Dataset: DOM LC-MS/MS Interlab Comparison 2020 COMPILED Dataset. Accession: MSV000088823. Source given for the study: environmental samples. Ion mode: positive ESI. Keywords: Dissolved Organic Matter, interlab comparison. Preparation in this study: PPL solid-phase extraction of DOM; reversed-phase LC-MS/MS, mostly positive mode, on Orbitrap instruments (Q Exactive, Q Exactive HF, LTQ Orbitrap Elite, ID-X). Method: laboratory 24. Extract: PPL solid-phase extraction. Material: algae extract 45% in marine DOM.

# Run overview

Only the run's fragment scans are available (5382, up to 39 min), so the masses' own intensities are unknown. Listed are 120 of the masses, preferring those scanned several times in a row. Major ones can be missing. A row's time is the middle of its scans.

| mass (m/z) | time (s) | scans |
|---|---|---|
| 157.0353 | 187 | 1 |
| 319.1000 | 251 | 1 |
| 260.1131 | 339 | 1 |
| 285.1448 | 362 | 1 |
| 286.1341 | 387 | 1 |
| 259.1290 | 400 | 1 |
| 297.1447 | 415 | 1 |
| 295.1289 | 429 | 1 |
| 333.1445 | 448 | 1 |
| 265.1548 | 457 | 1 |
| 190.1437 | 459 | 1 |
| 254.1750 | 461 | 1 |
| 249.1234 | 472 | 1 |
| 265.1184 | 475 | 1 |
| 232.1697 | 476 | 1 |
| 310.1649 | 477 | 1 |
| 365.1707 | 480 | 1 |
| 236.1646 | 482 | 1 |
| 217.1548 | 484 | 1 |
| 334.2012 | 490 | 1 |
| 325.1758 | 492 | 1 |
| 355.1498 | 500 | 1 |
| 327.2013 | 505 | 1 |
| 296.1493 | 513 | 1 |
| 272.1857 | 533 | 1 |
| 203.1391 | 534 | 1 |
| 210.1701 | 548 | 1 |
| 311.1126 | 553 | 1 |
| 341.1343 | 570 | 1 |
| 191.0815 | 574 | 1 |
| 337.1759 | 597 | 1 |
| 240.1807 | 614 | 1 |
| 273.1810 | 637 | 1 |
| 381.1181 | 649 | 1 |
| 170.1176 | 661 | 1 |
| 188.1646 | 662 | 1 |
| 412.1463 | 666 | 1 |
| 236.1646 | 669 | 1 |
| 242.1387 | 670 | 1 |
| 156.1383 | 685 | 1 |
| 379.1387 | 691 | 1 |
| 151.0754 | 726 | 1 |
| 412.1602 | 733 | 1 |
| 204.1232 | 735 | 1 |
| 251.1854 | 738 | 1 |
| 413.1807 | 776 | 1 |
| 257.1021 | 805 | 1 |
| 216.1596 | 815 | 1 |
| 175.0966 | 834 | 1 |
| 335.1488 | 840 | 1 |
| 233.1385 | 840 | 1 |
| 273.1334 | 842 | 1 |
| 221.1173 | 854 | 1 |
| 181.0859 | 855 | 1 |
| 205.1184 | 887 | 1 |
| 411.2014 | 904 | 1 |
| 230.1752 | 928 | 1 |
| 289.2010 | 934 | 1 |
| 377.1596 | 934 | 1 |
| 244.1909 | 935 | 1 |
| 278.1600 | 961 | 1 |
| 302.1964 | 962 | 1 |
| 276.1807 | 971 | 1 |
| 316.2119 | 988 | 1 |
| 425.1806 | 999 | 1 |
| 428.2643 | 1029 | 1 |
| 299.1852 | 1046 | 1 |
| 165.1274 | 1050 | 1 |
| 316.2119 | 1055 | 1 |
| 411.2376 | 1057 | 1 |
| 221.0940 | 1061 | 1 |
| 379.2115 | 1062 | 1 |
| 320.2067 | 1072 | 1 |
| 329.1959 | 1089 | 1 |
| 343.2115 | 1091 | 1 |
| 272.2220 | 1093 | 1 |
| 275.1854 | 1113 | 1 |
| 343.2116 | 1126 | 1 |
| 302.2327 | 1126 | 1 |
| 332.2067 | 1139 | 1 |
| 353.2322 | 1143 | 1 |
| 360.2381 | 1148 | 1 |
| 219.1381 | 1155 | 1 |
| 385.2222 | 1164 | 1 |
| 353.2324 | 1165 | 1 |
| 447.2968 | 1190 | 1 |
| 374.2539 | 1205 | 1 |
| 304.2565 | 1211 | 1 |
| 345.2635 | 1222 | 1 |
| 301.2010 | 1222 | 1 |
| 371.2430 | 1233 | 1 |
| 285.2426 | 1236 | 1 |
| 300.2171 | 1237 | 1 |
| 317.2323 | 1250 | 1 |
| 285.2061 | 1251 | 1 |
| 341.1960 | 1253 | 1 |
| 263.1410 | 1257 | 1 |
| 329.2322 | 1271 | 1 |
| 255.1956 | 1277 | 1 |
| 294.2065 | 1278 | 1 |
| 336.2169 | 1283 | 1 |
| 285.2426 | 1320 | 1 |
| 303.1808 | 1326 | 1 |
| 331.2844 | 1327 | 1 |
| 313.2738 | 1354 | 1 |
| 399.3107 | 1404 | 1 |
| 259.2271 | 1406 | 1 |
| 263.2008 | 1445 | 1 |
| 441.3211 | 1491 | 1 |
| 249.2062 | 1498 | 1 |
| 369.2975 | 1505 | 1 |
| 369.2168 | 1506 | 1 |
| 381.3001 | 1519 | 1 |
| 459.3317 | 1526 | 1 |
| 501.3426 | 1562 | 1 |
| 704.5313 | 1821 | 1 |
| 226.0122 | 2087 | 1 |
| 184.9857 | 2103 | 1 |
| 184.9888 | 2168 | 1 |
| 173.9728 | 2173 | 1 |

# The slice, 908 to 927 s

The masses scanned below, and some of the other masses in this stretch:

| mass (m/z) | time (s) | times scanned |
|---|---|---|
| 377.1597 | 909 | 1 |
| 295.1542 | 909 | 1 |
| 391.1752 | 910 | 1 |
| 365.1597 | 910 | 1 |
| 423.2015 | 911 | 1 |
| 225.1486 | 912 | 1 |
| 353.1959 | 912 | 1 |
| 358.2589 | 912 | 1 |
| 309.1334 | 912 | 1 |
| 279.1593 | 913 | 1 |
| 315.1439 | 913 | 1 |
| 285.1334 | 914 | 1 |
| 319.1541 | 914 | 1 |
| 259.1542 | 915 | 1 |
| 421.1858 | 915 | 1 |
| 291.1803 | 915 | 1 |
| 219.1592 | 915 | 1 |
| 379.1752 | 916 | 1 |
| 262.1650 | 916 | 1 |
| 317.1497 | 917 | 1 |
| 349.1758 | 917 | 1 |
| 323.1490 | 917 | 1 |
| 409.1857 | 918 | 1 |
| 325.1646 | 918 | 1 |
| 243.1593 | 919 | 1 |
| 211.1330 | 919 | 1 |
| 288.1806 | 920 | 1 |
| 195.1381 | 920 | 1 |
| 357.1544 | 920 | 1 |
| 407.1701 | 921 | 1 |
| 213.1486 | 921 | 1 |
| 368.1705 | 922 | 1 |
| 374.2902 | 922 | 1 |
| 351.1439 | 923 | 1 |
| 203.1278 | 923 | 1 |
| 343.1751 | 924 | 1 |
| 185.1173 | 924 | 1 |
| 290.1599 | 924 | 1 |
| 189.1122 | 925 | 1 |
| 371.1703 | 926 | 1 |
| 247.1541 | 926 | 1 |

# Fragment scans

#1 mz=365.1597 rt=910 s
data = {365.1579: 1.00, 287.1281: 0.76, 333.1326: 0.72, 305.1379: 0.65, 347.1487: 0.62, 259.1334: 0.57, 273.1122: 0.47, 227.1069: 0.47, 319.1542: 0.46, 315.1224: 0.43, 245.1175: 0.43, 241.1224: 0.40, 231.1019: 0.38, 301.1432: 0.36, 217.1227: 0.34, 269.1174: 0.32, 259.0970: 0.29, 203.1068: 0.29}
C19H25O7+; most likely C19H24O7 as [M+H]+. No structure assigned. (p = 0.87).
Peak formulas, by exact mass:
  203.1068 = C13H15O2+
  217.1227 = C14H17O2+
  227.1069 = C15H15O2+
  231.1019 = C14H15O3+
  241.1224 = C16H17O2+
  245.1175 = C15H17O3+
  259.0970 = C15H15O4+
  259.1334 = C16H19O3+
  269.1174 = C17H17O3+
  273.1122 = C16H17O4+ (loss of C3H8O3)
  287.1281 = C17H19O4+ (loss of C2H6O3)
  301.1432 = C18H21O4+ (loss of CH2O2 + H2O)
  305.1379 = C17H21O5+ (loss of C2H4O2)
  315.1224 = C18H19O5+
  319.1542 = C18H23O5+ (loss of CH2O2)
  347.1487 = C19H23O6+ (loss of H2O)
  365.1579 = precursor

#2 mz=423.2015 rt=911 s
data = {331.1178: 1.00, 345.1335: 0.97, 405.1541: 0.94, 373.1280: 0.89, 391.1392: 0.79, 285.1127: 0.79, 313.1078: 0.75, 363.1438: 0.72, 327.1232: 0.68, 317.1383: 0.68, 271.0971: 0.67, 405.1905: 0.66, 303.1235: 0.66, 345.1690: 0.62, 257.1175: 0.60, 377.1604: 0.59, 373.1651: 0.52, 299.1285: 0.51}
C22H31O8+; most likely C22H30O8 as [M+H]+. No structure assigned. (p = 0.92).
Peak formulas, by exact mass:
  257.1175 = C16H17O3+
  303.1235 = C17H19O5+
  317.1383 = C18H21O5+
  327.1232 = C19H19O5+
  345.1335 = C19H21O6+
  345.1690 = C20H25O5+ (loss of C2H6O3)
  363.1438 = C19H23O7+ (loss of C3H8O)
  373.1651 = C21H25O6+
  377.1604 = C20H25O7+ (loss of C2H6O)
  405.1905 = C22H29O7+ (loss of H2O)

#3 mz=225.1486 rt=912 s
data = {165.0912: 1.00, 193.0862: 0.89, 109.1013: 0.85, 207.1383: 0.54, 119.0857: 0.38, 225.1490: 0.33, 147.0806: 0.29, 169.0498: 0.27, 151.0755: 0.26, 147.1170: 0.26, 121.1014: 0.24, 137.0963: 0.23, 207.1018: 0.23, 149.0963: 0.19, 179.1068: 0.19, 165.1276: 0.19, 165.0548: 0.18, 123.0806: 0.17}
Ion formula C13H21O3+; adduct and structure open. (p = 1.00).
Peak formulas, by exact mass:
  109.1013 = C8H13+
  119.0857 = C9H11+
  121.1014 = C9H13+
  123.0806 = C8H11O+
  137.0963 = C9H13O+ (loss of C4H8O2)
  147.0806 = C10H11O+
  147.1170 = C11H15+ (loss of C2H6O3)
  149.0963 = C10H13O+ (loss of C3H8O2)
  151.0755 = C9H11O2+ (loss of C4H10O)
  165.0912 = C10H13O2+ (loss of C3H8O)
  165.1276 = C11H17O+ (loss of C2H4O2)
  179.1068 = C11H15O2+ (loss of C2H6O)
  207.1383 = C13H19O2+ (loss of H2O)
  225.1490 = precursor

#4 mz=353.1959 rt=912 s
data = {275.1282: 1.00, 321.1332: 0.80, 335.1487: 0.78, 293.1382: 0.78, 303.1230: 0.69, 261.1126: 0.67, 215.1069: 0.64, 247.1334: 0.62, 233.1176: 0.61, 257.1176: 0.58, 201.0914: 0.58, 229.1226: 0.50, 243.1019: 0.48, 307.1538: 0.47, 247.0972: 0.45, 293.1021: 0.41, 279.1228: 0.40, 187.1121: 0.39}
Tentative composition C19H29O6+. (p = 0.85).
Peak formulas, by exact mass:
  187.1121 = C13H15O+
  233.1176 = C14H17O3+
  247.1334 = C15H19O3+
  257.1176 = C16H17O3+
  275.1282 = C16H19O4+
  279.1228 = C15H19O5+ (loss of C4H10O)
  293.1382 = C16H21O5+ (loss of C3H8O)
  307.1538 = C17H23O5+ (loss of C2H6O)

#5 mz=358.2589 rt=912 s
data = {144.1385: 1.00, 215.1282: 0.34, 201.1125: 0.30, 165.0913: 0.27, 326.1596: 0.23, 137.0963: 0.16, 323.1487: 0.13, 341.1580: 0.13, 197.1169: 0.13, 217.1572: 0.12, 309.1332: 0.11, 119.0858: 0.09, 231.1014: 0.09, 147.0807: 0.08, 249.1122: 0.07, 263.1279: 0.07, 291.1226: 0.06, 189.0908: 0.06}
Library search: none. Formula candidates: C19H36NO5+, score 0.62. The first would be C19H35NO5 as [M+H]+. If C19H36NO5+: peaks explained: 215.1282 C11H19O4+, 201.1125 C10H17O4+, 197.1169 C11H17O3+, 189.0908 C12H13O2+, 165.0913 C10H13O2+, 147.0807 C10H11O+, 144.1385 C8H18NO+, 137.0963 C9H13O+, 119.0858 C9H11+.

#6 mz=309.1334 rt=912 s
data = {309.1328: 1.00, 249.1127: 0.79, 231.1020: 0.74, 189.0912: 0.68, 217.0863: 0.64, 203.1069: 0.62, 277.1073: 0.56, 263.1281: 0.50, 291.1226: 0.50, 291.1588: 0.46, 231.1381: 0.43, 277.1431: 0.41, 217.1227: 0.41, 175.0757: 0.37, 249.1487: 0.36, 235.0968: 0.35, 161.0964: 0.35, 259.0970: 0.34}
C16H21O6+; most likely C16H20O6 as [M+H]+. No structure assigned. (p = 0.83).
Peak formulas, by exact mass:
  161.0964 = C11H13O+
  175.0757 = C11H11O2+
  189.0912 = C12H13O2+
  203.1069 = C13H15O2+
  217.0863 = C13H13O3+ (loss of C3H8O3)
  217.1227 = C14H17O2+ (loss of C2H4O4)
  231.1020 = C14H15O3+ (loss of C2H6O3)
  231.1381 = C15H19O2+ (loss of CH2O4)
  235.0968 = C13H15O4+ (loss of C3H6O2)
  249.1127 = C14H17O4+ (loss of C2H4O2)
  259.0970 = C15H15O4+
  263.1281 = C15H19O4+ (loss of CH2O2)
  277.1073 = C15H17O5+ (loss of CH4O)
  291.1226 = C16H19O5+ (loss of H2O)
  309.1328 = precursor

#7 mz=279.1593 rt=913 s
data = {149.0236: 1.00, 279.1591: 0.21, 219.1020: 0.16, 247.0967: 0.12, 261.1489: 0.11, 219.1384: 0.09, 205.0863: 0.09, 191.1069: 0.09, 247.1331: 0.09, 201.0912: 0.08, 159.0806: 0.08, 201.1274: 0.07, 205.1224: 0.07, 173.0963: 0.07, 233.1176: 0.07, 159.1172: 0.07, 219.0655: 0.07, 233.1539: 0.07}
C16H23O4+; most likely C16H22O4 as [M+H]+. No structure assigned. (p = 1.00).
Peak formulas, by exact mass:
  149.0236 = C8H5O3+
  159.0806 = C11H11O+
  159.1172 = C12H15+
  173.0963 = C12H13O+
  191.1069 = C12H15O2+ (loss of C4H8O2)
  201.0912 = C13H13O2+
  201.1274 = C14H17O+ (loss of C2H6O3)
  205.0863 = C12H13O3+ (loss of C4H10O)
  205.1224 = C13H17O2+ (loss of C3H6O2)
  219.1020 = C13H15O3+ (loss of C3H8O)
  219.1384 = C14H19O2+ (loss of C2H4O2)
  233.1176 = C14H17O3+ (loss of C2H6O)
  233.1539 = C15H21O2+ (loss of CH2O2)
  247.1331 = C15H19O3+ (loss of CH4O)
  261.1489 = C16H21O3+ (loss of H2O)
  279.1591 = precursor

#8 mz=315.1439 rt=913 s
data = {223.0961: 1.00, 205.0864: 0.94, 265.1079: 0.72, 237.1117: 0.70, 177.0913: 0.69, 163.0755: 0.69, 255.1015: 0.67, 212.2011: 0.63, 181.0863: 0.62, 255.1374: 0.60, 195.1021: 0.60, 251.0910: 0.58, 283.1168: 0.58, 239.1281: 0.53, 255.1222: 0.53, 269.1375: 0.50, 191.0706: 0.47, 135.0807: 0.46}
C15H23O7+; most likely C15H22O7 as [M+H]+. No structure assigned. (p = 0.83).
Peak formulas, by exact mass:
  135.0807 = C9H11O+
  163.0755 = C10H11O2+
  177.0913 = C11H13O2+
  181.0863 = C10H13O3+
  195.1021 = C11H15O3+
  205.0864 = C12H13O3+
  223.0961 = C12H15O4+ (loss of C3H8O3)
  237.1117 = C13H17O4+ (loss of C2H6O3)
  239.1281 = C13H19O4+ (loss of C2H4O3)
  251.0910 = C13H15O5+
  255.1222 = C13H19O5+ (loss of C2H4O2)
  265.1079 = C14H17O5+

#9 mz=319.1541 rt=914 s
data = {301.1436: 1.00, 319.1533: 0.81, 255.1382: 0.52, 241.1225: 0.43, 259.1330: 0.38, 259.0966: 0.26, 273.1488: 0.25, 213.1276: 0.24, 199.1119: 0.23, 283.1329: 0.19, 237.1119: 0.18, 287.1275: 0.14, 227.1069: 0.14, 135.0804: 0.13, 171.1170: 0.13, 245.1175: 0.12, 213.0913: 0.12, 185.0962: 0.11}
Ion formula C18H23O5+; adduct and structure open. (p = 1.00).
Peak formulas, by exact mass:
  135.0804 = C9H11O+
  171.1170 = C13H15+
  185.0962 = C13H13O+
  199.1119 = C14H15O+
  213.0913 = C14H13O2+
  213.1276 = C15H17O+
  227.1069 = C15H15O2+ (loss of C3H8O3)
  237.1119 = C13H17O4+ (loss of C5H6O)
  241.1225 = C16H17O2+ (loss of C2H6O3)
  245.1175 = C15H17O3+ (loss of C3H6O2)
  255.1382 = C17H19O2+ (loss of CH2O2 + H2O)
  259.0966 = C15H15O4+ (loss of C3H8O)
  259.1330 = C16H19O3+ (loss of C2H4O2)
  273.1488 = C17H21O3+ (loss of CH2O2)
  283.1329 = C18H19O3+ (loss of 2 H2O)
  287.1275 = C17H19O4+ (loss of CH4O)
  301.1436 = C18H21O4+ (loss of H2O)
  319.1533 = precursor

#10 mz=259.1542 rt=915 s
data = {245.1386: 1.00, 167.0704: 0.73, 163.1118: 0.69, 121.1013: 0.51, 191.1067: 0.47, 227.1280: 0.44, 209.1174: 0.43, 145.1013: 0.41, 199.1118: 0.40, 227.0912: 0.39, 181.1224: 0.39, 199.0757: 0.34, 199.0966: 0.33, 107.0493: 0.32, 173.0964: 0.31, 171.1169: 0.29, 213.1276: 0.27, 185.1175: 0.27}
C13H23O5+; most likely C13H22O5 as [M+H]+. No structure assigned. (p = 0.87).
Peak formulas, by exact mass:
  107.0493 = C7H7O+
  121.1013 = C9H13+
  145.1013 = C11H13+
  163.1118 = C11H15O+
  173.0964 = C12H13O+
  181.1224 = C11H17O2+ (loss of C2H6O3)
  185.1175 = C10H17O3+ (loss of C3H6O2)
  191.1067 = C12H15O2+
  199.0966 = C10H15O4+ (loss of C3H8O)
  209.1174 = C12H17O3+
  227.1280 = C12H19O4+ (loss of CH4O)
  245.1386 = C12H21O5+ (loss of CH2)

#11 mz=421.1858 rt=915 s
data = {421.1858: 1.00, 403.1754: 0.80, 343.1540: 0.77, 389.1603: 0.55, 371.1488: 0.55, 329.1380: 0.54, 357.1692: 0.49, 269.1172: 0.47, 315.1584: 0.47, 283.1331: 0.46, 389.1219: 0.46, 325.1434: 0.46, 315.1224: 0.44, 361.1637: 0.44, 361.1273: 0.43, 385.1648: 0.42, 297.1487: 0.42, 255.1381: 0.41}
C22H29O8+; most likely C22H28O8 as [M+H]+. No structure assigned. (p = 0.83).
Peak formulas, by exact mass:
  255.1381 = C17H19O2+
  269.1172 = C17H17O3+
  283.1331 = C18H19O3+
  297.1487 = C19H21O3+
  315.1224 = C18H19O5+
  325.1434 = C20H21O4+
  329.1380 = C19H21O5+ (loss of C3H8O3)
  343.1540 = C20H23O5+ (loss of C2H6O3)
  357.1692 = C21H25O5+ (loss of CH2O2 + H2O)
  371.1488 = C21H23O6+
  385.1648 = C22H25O6+ (loss of 2 H2O)
  389.1603 = C21H25O7+ (loss of CH4O)
  403.1754 = C22H27O7+ (loss of H2O)
  421.1858 = precursor
Chance of each structure for C22H28O8 [M+H]+:
  COC1=C(OC)C(=O)C2(C)C(C1)CC1OC(=O)CC3C(CO)=C(OC)C(=O)C2C13C (0.15)
  none of these (0.85)

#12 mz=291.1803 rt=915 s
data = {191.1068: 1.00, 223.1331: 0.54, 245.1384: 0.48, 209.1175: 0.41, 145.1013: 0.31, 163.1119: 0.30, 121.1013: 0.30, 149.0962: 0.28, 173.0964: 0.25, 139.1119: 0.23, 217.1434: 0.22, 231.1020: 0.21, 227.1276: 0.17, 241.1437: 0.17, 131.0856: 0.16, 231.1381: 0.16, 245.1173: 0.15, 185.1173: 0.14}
C14H27O6+; most likely C14H26O6 as [M+H]+. No structure assigned. (p = 0.99).
Peak formulas, by exact mass:
  121.1013 = C9H13+
  131.0856 = C10H11+
  139.1119 = C9H15O+
  145.1013 = C11H13+
  149.0962 = C10H13O+
  163.1119 = C11H15O+
  173.0964 = C12H13O+
  185.1173 = C10H17O3+
  191.1068 = C12H15O2+
  209.1175 = C12H17O3+
  217.1434 = C11H21O4+ (loss of C3H6O2)
  223.1331 = C13H19O3+
  227.1276 = C12H19O4+
  241.1437 = C13H21O4+
  245.1384 = C12H21O5+ (loss of C2H6O)

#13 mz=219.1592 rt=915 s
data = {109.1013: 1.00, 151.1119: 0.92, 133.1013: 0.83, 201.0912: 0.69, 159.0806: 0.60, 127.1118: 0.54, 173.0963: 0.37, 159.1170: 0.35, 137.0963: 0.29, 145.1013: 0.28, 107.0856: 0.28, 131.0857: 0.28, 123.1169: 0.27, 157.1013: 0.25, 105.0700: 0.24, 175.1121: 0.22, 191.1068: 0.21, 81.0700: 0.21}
C11H23O4+; most likely C11H22O4 as [M+H]+. No structure assigned. (p = 0.97).
Peak formulas, by exact mass:
  81.0700 = C6H9+
  105.0700 = C8H9+
  107.0856 = C8H11+
  109.1013 = C8H13+
  123.1169 = C9H15+
  127.1118 = C8H15O+ (loss of C3H8O3)
  131.0857 = C10H11+
  133.1013 = C10H13+
  137.0963 = C9H13O+
  151.1119 = C10H15O+

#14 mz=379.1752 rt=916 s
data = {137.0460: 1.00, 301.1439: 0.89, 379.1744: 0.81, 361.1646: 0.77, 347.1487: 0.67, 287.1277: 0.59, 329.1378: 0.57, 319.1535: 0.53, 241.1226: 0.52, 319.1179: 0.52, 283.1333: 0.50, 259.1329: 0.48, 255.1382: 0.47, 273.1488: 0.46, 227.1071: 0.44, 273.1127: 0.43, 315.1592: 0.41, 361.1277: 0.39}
C20H27O7+; most likely C20H26O7 as [M+H]+. No structure assigned. (p = 0.92).
Peak formulas, by exact mass:
  227.1071 = C15H15O2+
  241.1226 = C16H17O2+
  255.1382 = C17H19O2+
  259.1329 = C16H19O3+
  273.1127 = C16H17O4+
  273.1488 = C17H21O3+
  283.1333 = C18H19O3+
  287.1277 = C17H19O4+ (loss of C3H8O3)
  301.1439 = C18H21O4+ (loss of C2H6O3)
  315.1592 = C19H23O4+ (loss of CH2O2 + H2O)
  319.1179 = C17H19O6+ (loss of C3H8O)
  319.1535 = C18H23O5+ (loss of C2H4O2)
  329.1378 = C19H21O5+
  347.1487 = C19H23O6+ (loss of CH4O)
  361.1646 = C20H25O6+ (loss of H2O)
  379.1744 = precursor
Chance of each structure for C20H26O7 [M+H]+:
  COC(=O)CC1OC(=O)C=C2C3(C)CCCC(C)(C(C)=O)C3C(O)C3OC213 (0.18)
  none of these (0.82)

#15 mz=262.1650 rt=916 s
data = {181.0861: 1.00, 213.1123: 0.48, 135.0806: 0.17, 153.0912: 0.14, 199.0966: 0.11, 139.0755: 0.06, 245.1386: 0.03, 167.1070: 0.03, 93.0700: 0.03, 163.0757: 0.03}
Ion formula C12H24NO5+; adduct and structure open. (p = 1.00).
Peak formulas, by exact mass:
  135.0806 = C9H11O+
  139.0755 = C8H11O2+
  153.0912 = C9H13O2+
  181.0861 = C10H13O3+
  199.0966 = C10H15O4+
  213.1123 = C11H17O4+

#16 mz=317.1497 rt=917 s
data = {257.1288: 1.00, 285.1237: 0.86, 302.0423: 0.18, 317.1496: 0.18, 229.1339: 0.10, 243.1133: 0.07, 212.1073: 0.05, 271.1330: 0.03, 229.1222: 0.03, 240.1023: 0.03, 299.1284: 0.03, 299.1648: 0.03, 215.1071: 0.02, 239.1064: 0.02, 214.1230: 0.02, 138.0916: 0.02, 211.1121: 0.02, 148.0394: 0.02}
C17H21N2O4+; most likely C17H20N2O4 as [M+H]+. No structure assigned. (p = 0.93).
Peak formulas, by exact mass:
  212.1073 = C14H14NO+
  229.1339 = C14H17N2O+ (loss of C3H4O3)
  243.1133 = C14H15N2O2+ (loss of C3H6O2)
  257.1288 = C15H17N2O2+ (loss of C2H4O2)
  285.1237 = C16H17N2O3+ (loss of CH4O)
  317.1496 = precursor
Chance of each structure for C17H20N2O4 [M+H]+:
  C=CC1=C(C)C(=CC2=C(C)C(CCC(=O)OC)C(=O)N2)NC1=O (in silico) (0.14)
  CCC1=C(C=C2NC(=O)C(C=CC(=O)OC)=C2C)NC(=O)C1C (in silico) (0.04)
  none of these (0.82)

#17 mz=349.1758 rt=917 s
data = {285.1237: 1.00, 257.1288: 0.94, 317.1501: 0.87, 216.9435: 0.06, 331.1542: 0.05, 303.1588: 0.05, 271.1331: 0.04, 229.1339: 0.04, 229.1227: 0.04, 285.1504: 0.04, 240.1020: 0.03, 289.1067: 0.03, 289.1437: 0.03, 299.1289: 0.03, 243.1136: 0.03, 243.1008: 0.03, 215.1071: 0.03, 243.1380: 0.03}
Tentative composition C18H25N2O5+. (p = 0.68).
Peak formulas, by exact mass:
  257.1288 = C15H17N2O2+ (loss of C3H8O3)
  271.1331 = C17H19O3+ (loss of CH6N2O2)
  285.1237 = C16H17N2O3+
  317.1501 = C17H21N2O4+ (loss of CH4O)

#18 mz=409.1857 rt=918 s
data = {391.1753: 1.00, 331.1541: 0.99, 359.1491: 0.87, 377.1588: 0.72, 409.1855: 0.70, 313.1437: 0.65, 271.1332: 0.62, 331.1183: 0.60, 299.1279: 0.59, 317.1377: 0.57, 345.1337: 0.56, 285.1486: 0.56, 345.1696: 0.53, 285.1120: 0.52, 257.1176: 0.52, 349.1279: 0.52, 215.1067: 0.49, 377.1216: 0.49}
C21H29O8+; most likely C21H28O8 as [M+H]+. No structure assigned. (p = 0.95).
Peak formulas, by exact mass:
  215.1067 = C14H15O2+
  257.1176 = C16H17O3+
  271.1332 = C17H19O3+
  285.1486 = C18H21O3+
  299.1279 = C18H19O4+
  313.1437 = C19H21O4+
  317.1377 = C18H21O5+ (loss of C3H8O3)
  331.1183 = C18H19O6+
  331.1541 = C19H23O5+ (loss of C2H6O3)
  345.1337 = C19H21O6+
  345.1696 = C20H25O5+ (loss of CH2O2 + H2O)
  349.1279 = C18H21O7+ (loss of C3H8O)
  359.1491 = C20H23O6+
  391.1753 = C21H27O7+ (loss of H2O)
  409.1855 = precursor

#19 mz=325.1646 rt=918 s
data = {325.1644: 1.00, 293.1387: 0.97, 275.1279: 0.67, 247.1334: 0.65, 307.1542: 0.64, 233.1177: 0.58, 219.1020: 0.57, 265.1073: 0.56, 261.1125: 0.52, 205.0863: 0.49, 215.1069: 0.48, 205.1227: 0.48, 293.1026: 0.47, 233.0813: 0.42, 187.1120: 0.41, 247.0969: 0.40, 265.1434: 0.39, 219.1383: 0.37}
C17H25O6+; most likely C17H24O6 as [M+H]+. No structure assigned. (p = 0.86).
Peak formulas, by exact mass:
  187.1120 = C13H15O+
  205.0863 = C12H13O3+
  205.1227 = C13H17O2+
  215.1069 = C14H15O2+
  219.1020 = C13H15O3+
  219.1383 = C14H19O2+
  233.1177 = C14H17O3+ (loss of C3H8O3)
  247.0969 = C14H15O4+
  247.1334 = C15H19O3+ (loss of C2H6O3)
  261.1125 = C15H17O4+
  265.1073 = C14H17O5+ (loss of C3H8O)
  265.1434 = C15H21O4+ (loss of C2H4O2)
  275.1279 = C16H19O4+
  293.1387 = C16H21O5+ (loss of CH4O)
  307.1542 = C17H23O5+ (loss of H2O)
  325.1644 = precursor

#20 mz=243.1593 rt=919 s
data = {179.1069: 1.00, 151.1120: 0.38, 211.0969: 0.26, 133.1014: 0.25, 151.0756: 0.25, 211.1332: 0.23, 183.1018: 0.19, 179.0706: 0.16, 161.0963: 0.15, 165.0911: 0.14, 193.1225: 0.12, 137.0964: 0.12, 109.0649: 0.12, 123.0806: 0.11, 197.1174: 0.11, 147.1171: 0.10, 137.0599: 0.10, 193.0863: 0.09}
C13H23O4+; most likely C13H22O4 as [M+H]+. No structure assigned. (p = 0.93).
Peak formulas, by exact mass:
  109.0649 = C7H9O+
  123.0806 = C8H11O+
  133.1014 = C10H13+
  137.0964 = C9H13O+
  147.1171 = C11H15+
  151.1120 = C10H15O+ (loss of C3H8O3)
  161.0963 = C11H13O+
  165.0911 = C10H13O2+
  179.1069 = C11H15O2+
  183.1018 = C10H15O3+ (loss of C3H8O)
  193.1225 = C12H17O2+
  197.1174 = C11H17O3+ (loss of C2H6O)
  211.1332 = C12H19O3+ (loss of CH4O)
Chance of each structure for C13H22O4 [M+H]+:
  dimethyl undec-3-enedioate, COC(=O)CC=CCCCCCCC(=O)OC (0.26)
  dimethyl 5-methylidenedecanedioate, C=C(CCCCC(=O)OC)CCCC(=O)OC (0.05)
  none of these (0.69)

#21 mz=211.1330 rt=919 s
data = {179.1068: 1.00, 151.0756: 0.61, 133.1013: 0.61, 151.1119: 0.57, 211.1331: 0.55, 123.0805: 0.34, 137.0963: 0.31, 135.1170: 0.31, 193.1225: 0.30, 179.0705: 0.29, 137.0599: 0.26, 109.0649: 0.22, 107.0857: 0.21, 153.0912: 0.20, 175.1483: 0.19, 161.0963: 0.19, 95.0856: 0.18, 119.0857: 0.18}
Level 3: related to the [M+H]+ ion of Methyl jasmonate, CCC=CCC1C(=O)CCC1CC(=O)OC, with -CH2 (-14.0157 Da). Likely C12H18O3, observed as [M+H]+. Treat the relationship as a lead only.
Peak formulas, by exact mass:
  95.0856 = C7H11+
  107.0857 = C8H11+
  109.0649 = C7H9O+
  119.0857 = C9H11+ (loss of C3H8O3)
  123.0805 = C8H11O+ (loss of C4H8O2)
  133.1013 = C10H13+ (loss of C2H6O3)
  135.1170 = C10H15+ (loss of C2H4O3)
  137.0599 = C8H9O2+ (loss of C4H10O)
  137.0963 = C9H13O+ (loss of C3H6O2)
  151.0756 = C9H11O2+ (loss of C3H8O)
  151.1119 = C10H15O+ (loss of C2H4O2)
  161.0963 = C11H13O+
  179.1068 = C11H15O2+ (loss of CH4O)
  193.1225 = C12H17O2+ (loss of H2O)
  211.1331 = precursor

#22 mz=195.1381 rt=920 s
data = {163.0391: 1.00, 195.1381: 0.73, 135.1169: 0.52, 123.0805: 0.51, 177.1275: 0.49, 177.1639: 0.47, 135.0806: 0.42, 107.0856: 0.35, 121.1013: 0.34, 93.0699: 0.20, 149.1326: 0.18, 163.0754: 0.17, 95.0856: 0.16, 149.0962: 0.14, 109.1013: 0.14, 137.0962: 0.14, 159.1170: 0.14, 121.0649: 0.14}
Ion formula C12H19O2+; adduct and structure open. (p = 1.00).
Peak formulas, by exact mass:
  93.0699 = C7H9+
  95.0856 = C7H11+
  107.0856 = C8H11+ (loss of C4H8O2)
  109.1013 = C8H13+ (loss of C4H6O2)
  121.0649 = C8H9O+ (loss of C4H10O)
  121.1013 = C9H13+ (loss of C3H6O2)
  123.0805 = C8H11O+ (loss of C4H8O)
  135.0806 = C9H11O+ (loss of C3H8O)
  135.1169 = C10H15+ (loss of C2H4O2)
  137.0962 = C9H13O+ (loss of C3H6O)
  149.0962 = C10H13O+ (loss of C2H6O)
  149.1326 = C11H17+ (loss of CH2O2)
  159.1170 = C12H15+ (loss of 2 H2O)
  177.1275 = C12H17O+ (loss of H2O)
  195.1381 = precursor

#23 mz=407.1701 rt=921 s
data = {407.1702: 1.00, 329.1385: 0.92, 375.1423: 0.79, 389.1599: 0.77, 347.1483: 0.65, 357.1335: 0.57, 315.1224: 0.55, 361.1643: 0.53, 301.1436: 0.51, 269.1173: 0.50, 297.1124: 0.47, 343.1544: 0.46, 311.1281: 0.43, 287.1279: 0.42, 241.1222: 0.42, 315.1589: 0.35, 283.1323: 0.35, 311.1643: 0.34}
C21H27O8+; most likely C21H26O8 as [M+H]+. No structure assigned. (p = 0.83).
Peak formulas, by exact mass:
  241.1222 = C16H17O2+
  269.1173 = C17H17O3+
  283.1323 = C18H19O3+
  287.1279 = C17H19O4+
  297.1124 = C18H17O4+
  301.1436 = C18H21O4+
  311.1281 = C19H19O4+
  311.1643 = C20H23O3+ (loss of CH4O5)
  315.1224 = C18H19O5+ (loss of C3H8O3)
  315.1589 = C19H23O4+ (loss of C2H4O4)
  329.1385 = C19H21O5+ (loss of C2H6O3)
  343.1544 = C20H23O5+ (loss of CH2O2 + H2O)
  347.1483 = C19H23O6+ (loss of C2H4O2)
  357.1335 = C20H21O6+
  361.1643 = C20H25O6+ (loss of CH2O2)
  389.1599 = C21H25O7+ (loss of H2O)
  407.1702 = precursor

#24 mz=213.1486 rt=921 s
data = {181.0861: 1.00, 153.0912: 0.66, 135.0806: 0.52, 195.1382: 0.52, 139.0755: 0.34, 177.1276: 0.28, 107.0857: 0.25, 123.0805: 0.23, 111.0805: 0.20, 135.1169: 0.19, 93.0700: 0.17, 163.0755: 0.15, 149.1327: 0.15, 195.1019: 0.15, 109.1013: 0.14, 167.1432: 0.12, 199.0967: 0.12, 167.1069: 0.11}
C12H21O3+; most likely C12H20O3 as [M+H]+. No structure assigned. (p = 0.90).
Peak formulas, by exact mass:
  93.0700 = C7H9+
  107.0857 = C8H11+
  109.1013 = C8H13+
  111.0805 = C7H11O+
  123.0805 = C8H11O+ (loss of C4H10O2)
  135.0806 = C9H11O+
  135.1169 = C10H15+ (loss of C2H6O3)
  139.0755 = C8H11O2+ (loss of C4H10O)
  149.1327 = C11H17+ (loss of CH2O2 + H2O)
  153.0912 = C9H13O2+ (loss of C3H8O)
  167.1069 = C10H15O2+ (loss of C2H6O)
  167.1432 = C11H19O+ (loss of CH2O2)
  177.1276 = C12H17O+ (loss of 2 H2O)
  195.1382 = C12H19O2+ (loss of H2O)

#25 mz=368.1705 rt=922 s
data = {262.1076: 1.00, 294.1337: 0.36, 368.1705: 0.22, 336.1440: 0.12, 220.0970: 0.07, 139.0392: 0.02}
Ion formula C18H26NO7+; adduct and structure open. (p = 1.00).
Peak formulas, by exact mass:
  220.0970 = C12H14NO3+
  262.1076 = C14H16NO4+
  294.1337 = C15H20NO5+ (loss of C3H6O2)
  336.1440 = C17H22NO6+ (loss of CH4O)
  368.1705 = precursor

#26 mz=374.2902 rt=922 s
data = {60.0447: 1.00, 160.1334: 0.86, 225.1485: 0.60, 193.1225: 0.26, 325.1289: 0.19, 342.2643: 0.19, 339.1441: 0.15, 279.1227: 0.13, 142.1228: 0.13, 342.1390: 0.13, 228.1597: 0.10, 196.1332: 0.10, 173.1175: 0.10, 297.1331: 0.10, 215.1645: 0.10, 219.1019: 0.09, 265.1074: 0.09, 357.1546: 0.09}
C20H40NO5+; most likely C20H39NO5 as [M+H]+. No structure assigned. (p = 0.73).
Peak formulas, by exact mass:
  60.0447 = C2H6NO+
  142.1228 = C8H16NO+
  160.1334 = C8H18NO2+
  173.1175 = C9H17O3+
  193.1225 = C12H17O2+
  196.1332 = C11H18NO2+
  215.1645 = C12H23O3+
  228.1597 = C12H22NO3+
  342.2643 = C19H36NO4+ (loss of CH4O)

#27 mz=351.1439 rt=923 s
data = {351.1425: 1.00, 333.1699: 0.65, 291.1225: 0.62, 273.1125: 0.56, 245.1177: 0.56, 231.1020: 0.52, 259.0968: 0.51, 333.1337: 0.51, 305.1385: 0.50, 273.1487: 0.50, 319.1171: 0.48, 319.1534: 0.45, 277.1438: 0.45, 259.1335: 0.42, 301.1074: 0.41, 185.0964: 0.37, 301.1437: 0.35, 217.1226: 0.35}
C18H23O7+; most likely C18H22O7 as [M+H]+. No structure assigned. (p = 0.86).
Peak formulas, by exact mass:
  185.0964 = C13H13O+
  217.1226 = C14H17O2+
  231.1020 = C14H15O3+
  245.1177 = C15H17O3+
  259.0968 = C15H15O4+ (loss of C3H8O3)
  259.1335 = C16H19O3+ (loss of C2H4O4)
  273.1125 = C16H17O4+ (loss of C2H6O3)
  273.1487 = C17H21O3+ (loss of CH2O4)
  277.1438 = C16H21O4+ (loss of C2H2O3)
  291.1225 = C16H19O5+ (loss of C2H4O2)
  301.1074 = C17H17O5+
  305.1385 = C17H21O5+ (loss of CH2O2)
  319.1171 = C17H19O6+ (loss of CH4O)
  333.1337 = C18H21O6+ (loss of H2O)
  351.1425 = precursor

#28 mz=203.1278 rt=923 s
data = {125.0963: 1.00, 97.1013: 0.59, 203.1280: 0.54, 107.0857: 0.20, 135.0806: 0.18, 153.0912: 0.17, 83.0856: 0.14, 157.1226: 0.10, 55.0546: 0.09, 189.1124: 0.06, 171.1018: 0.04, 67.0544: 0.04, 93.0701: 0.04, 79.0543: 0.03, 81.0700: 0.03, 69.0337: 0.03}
[M+H]+ of C10H18O4; a weak lead is COC(=O)CCCCCCCC(=O)O or something close to it. (p = 0.52).
Peak formulas, by exact mass:
  55.0546 = C4H7+
  67.0544 = C5H7+
  83.0856 = C6H11+
  97.1013 = C7H13+
  107.0857 = C8H11+
  125.0963 = C8H13O+ (loss of C2H6O3)
  135.0806 = C9H11O+
  153.0912 = C9H13O2+
  157.1226 = C9H17O2+ (loss of CH2O2)
  171.1018 = C9H15O3+ (loss of CH4O)
  189.1124 = C9H17O4+ (loss of CH2)
  203.1280 = precursor
Chance of each structure for C10H18O4 [M+H]+:
  COC(=O)CCCCCCCC(=O)O (0.39)
  Sebacic acid, O=C(O)CCCCCCCCC(=O)O (0.09)
  none of these (0.52)

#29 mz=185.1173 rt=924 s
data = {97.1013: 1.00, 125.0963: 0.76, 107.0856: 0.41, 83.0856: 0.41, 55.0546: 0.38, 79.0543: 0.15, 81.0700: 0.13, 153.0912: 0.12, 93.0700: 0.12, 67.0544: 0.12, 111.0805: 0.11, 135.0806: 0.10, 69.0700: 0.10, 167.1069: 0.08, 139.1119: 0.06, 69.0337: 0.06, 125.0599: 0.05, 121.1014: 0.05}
Level 3: related to the [M+H-H2O]+ ion of Azelaic acid, O=C(O)CCCCCCCC(=O)O, with +CH2 (+14.0157 Da). That gives C10H17O3+. The formula is firmer than the structure.
Peak formulas, by exact mass:
  55.0546 = C4H7+
  67.0544 = C5H7+
  69.0337 = C4H5O+
  69.0700 = C5H9+
  79.0543 = C6H7+
  81.0700 = C6H9+
  83.0856 = C6H11+
  93.0700 = C7H9+ (loss of C3H8O3)
  97.1013 = C7H13+ (loss of C3H4O3)
  107.0856 = C8H11+ (loss of C2H6O3)
  111.0805 = C7H11O+ (loss of C3H6O2)
  121.1014 = C9H13+ (loss of CH2O2 + H2O)
  125.0963 = C8H13O+ (loss of C2H4O2)
  135.0806 = C9H11O+
  139.1119 = C9H15O+ (loss of CH2O2)

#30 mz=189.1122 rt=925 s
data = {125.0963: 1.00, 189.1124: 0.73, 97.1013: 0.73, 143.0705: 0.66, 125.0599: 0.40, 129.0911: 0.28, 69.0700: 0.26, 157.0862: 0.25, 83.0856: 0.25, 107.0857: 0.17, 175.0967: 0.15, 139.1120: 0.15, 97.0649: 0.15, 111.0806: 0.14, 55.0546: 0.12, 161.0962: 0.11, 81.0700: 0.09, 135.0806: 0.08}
Level 3: C9H16O4 | [M+H]+ | Azelaic acid or isomer | O=C(O)CCCCCCCC(=O)O. Class: Fatty Acyls.
Peak formulas, by exact mass:
  55.0546 = C4H7+
  69.0700 = C5H9+
  81.0700 = C6H9+
  83.0856 = C6H11+
  97.1013 = C7H13+ (loss of C2H4O4)
  107.0857 = C8H11+
  111.0806 = C7H11O+ (loss of C2H6O3)
  125.0963 = C8H13O+ (loss of CH2O2 + H2O)
  135.0806 = C9H11O+ (loss of 3 H2O)
  189.1124 = precursor

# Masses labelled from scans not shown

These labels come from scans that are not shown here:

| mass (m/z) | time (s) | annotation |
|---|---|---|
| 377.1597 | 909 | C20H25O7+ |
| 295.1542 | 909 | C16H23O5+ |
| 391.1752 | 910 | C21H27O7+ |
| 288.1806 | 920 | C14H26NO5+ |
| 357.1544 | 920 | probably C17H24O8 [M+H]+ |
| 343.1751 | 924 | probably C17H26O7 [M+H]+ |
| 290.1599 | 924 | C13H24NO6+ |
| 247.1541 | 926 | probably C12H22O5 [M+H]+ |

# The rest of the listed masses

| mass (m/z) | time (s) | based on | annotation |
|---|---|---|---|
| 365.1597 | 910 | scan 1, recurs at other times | probably C19H24O7 [M+H]+ (perhaps background, or a peak's tail) |
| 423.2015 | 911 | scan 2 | probably C22H30O8 [M+H]+ |
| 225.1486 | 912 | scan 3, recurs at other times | C13H21O3+ (perhaps background, or a peak's tail) |
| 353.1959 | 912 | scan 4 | tentatively C19H29O6+ |
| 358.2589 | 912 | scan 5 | unlabelled |
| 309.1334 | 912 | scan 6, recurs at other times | probably C16H20O6 [M+H]+ (perhaps background, or a peak's tail) |
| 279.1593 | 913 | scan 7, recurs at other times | probably C16H22O4 [M+H]+ (perhaps background, or a peak's tail) |
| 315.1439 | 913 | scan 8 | probably C15H22O7 [M+H]+ |
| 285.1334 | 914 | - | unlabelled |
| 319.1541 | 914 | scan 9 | C18H23O5+ |
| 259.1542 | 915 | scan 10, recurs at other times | probably C13H22O5 [M+H]+ (perhaps background, or a peak's tail) |
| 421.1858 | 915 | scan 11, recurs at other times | probably C22H28O8 [M+H]+ (perhaps background, or a peak's tail) |
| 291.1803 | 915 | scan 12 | probably C14H26O6 [M+H]+ |
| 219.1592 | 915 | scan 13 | probably C11H22O4 [M+H]+ |
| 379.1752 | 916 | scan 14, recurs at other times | probably C20H26O7 [M+H]+ (perhaps background, or a peak's tail) |
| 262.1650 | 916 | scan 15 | C12H24NO5+ |
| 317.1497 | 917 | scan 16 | probably C17H20N2O4 [M+H]+ |
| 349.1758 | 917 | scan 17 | tentatively C18H25N2O5+ |
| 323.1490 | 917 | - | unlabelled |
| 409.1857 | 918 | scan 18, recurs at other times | probably C21H28O8 [M+H]+ (perhaps background, or a peak's tail) |
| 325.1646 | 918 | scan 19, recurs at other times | probably C17H24O6 [M+H]+ (perhaps background, or a peak's tail) |
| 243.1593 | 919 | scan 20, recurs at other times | probably C13H22O4 [M+H]+ (perhaps background, or a peak's tail) |
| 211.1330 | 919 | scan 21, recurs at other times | probably C12H18O3 [M+H]+ (perhaps background, or a peak's tail) |
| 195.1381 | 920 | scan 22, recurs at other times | C12H19O2+ (perhaps background, or a peak's tail) |
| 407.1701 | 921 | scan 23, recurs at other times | probably C21H26O8 [M+H]+ (perhaps background, or a peak's tail) |
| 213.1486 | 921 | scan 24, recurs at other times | probably C12H20O3 [M+H]+ (perhaps background, or a peak's tail) |
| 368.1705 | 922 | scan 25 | C18H26NO7+ |
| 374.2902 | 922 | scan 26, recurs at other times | probably C20H39NO5 [M+H]+ (perhaps background, or a peak's tail) |
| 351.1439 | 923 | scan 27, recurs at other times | probably C18H22O7 [M+H]+ (perhaps background, or a peak's tail) |
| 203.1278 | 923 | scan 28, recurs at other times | tentatively COC(=O)CCCCCCCC(=O)O or an isomer, C10H18O4 [M+H]+ (perhaps background, or a peak's tail) |
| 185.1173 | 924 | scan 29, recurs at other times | C10H17O3+ (perhaps background, or a peak's tail) |
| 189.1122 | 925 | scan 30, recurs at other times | tentatively Azelaic acid or an isomer, C9H16O4 [M+H]+ (perhaps background, or a peak's tail) |
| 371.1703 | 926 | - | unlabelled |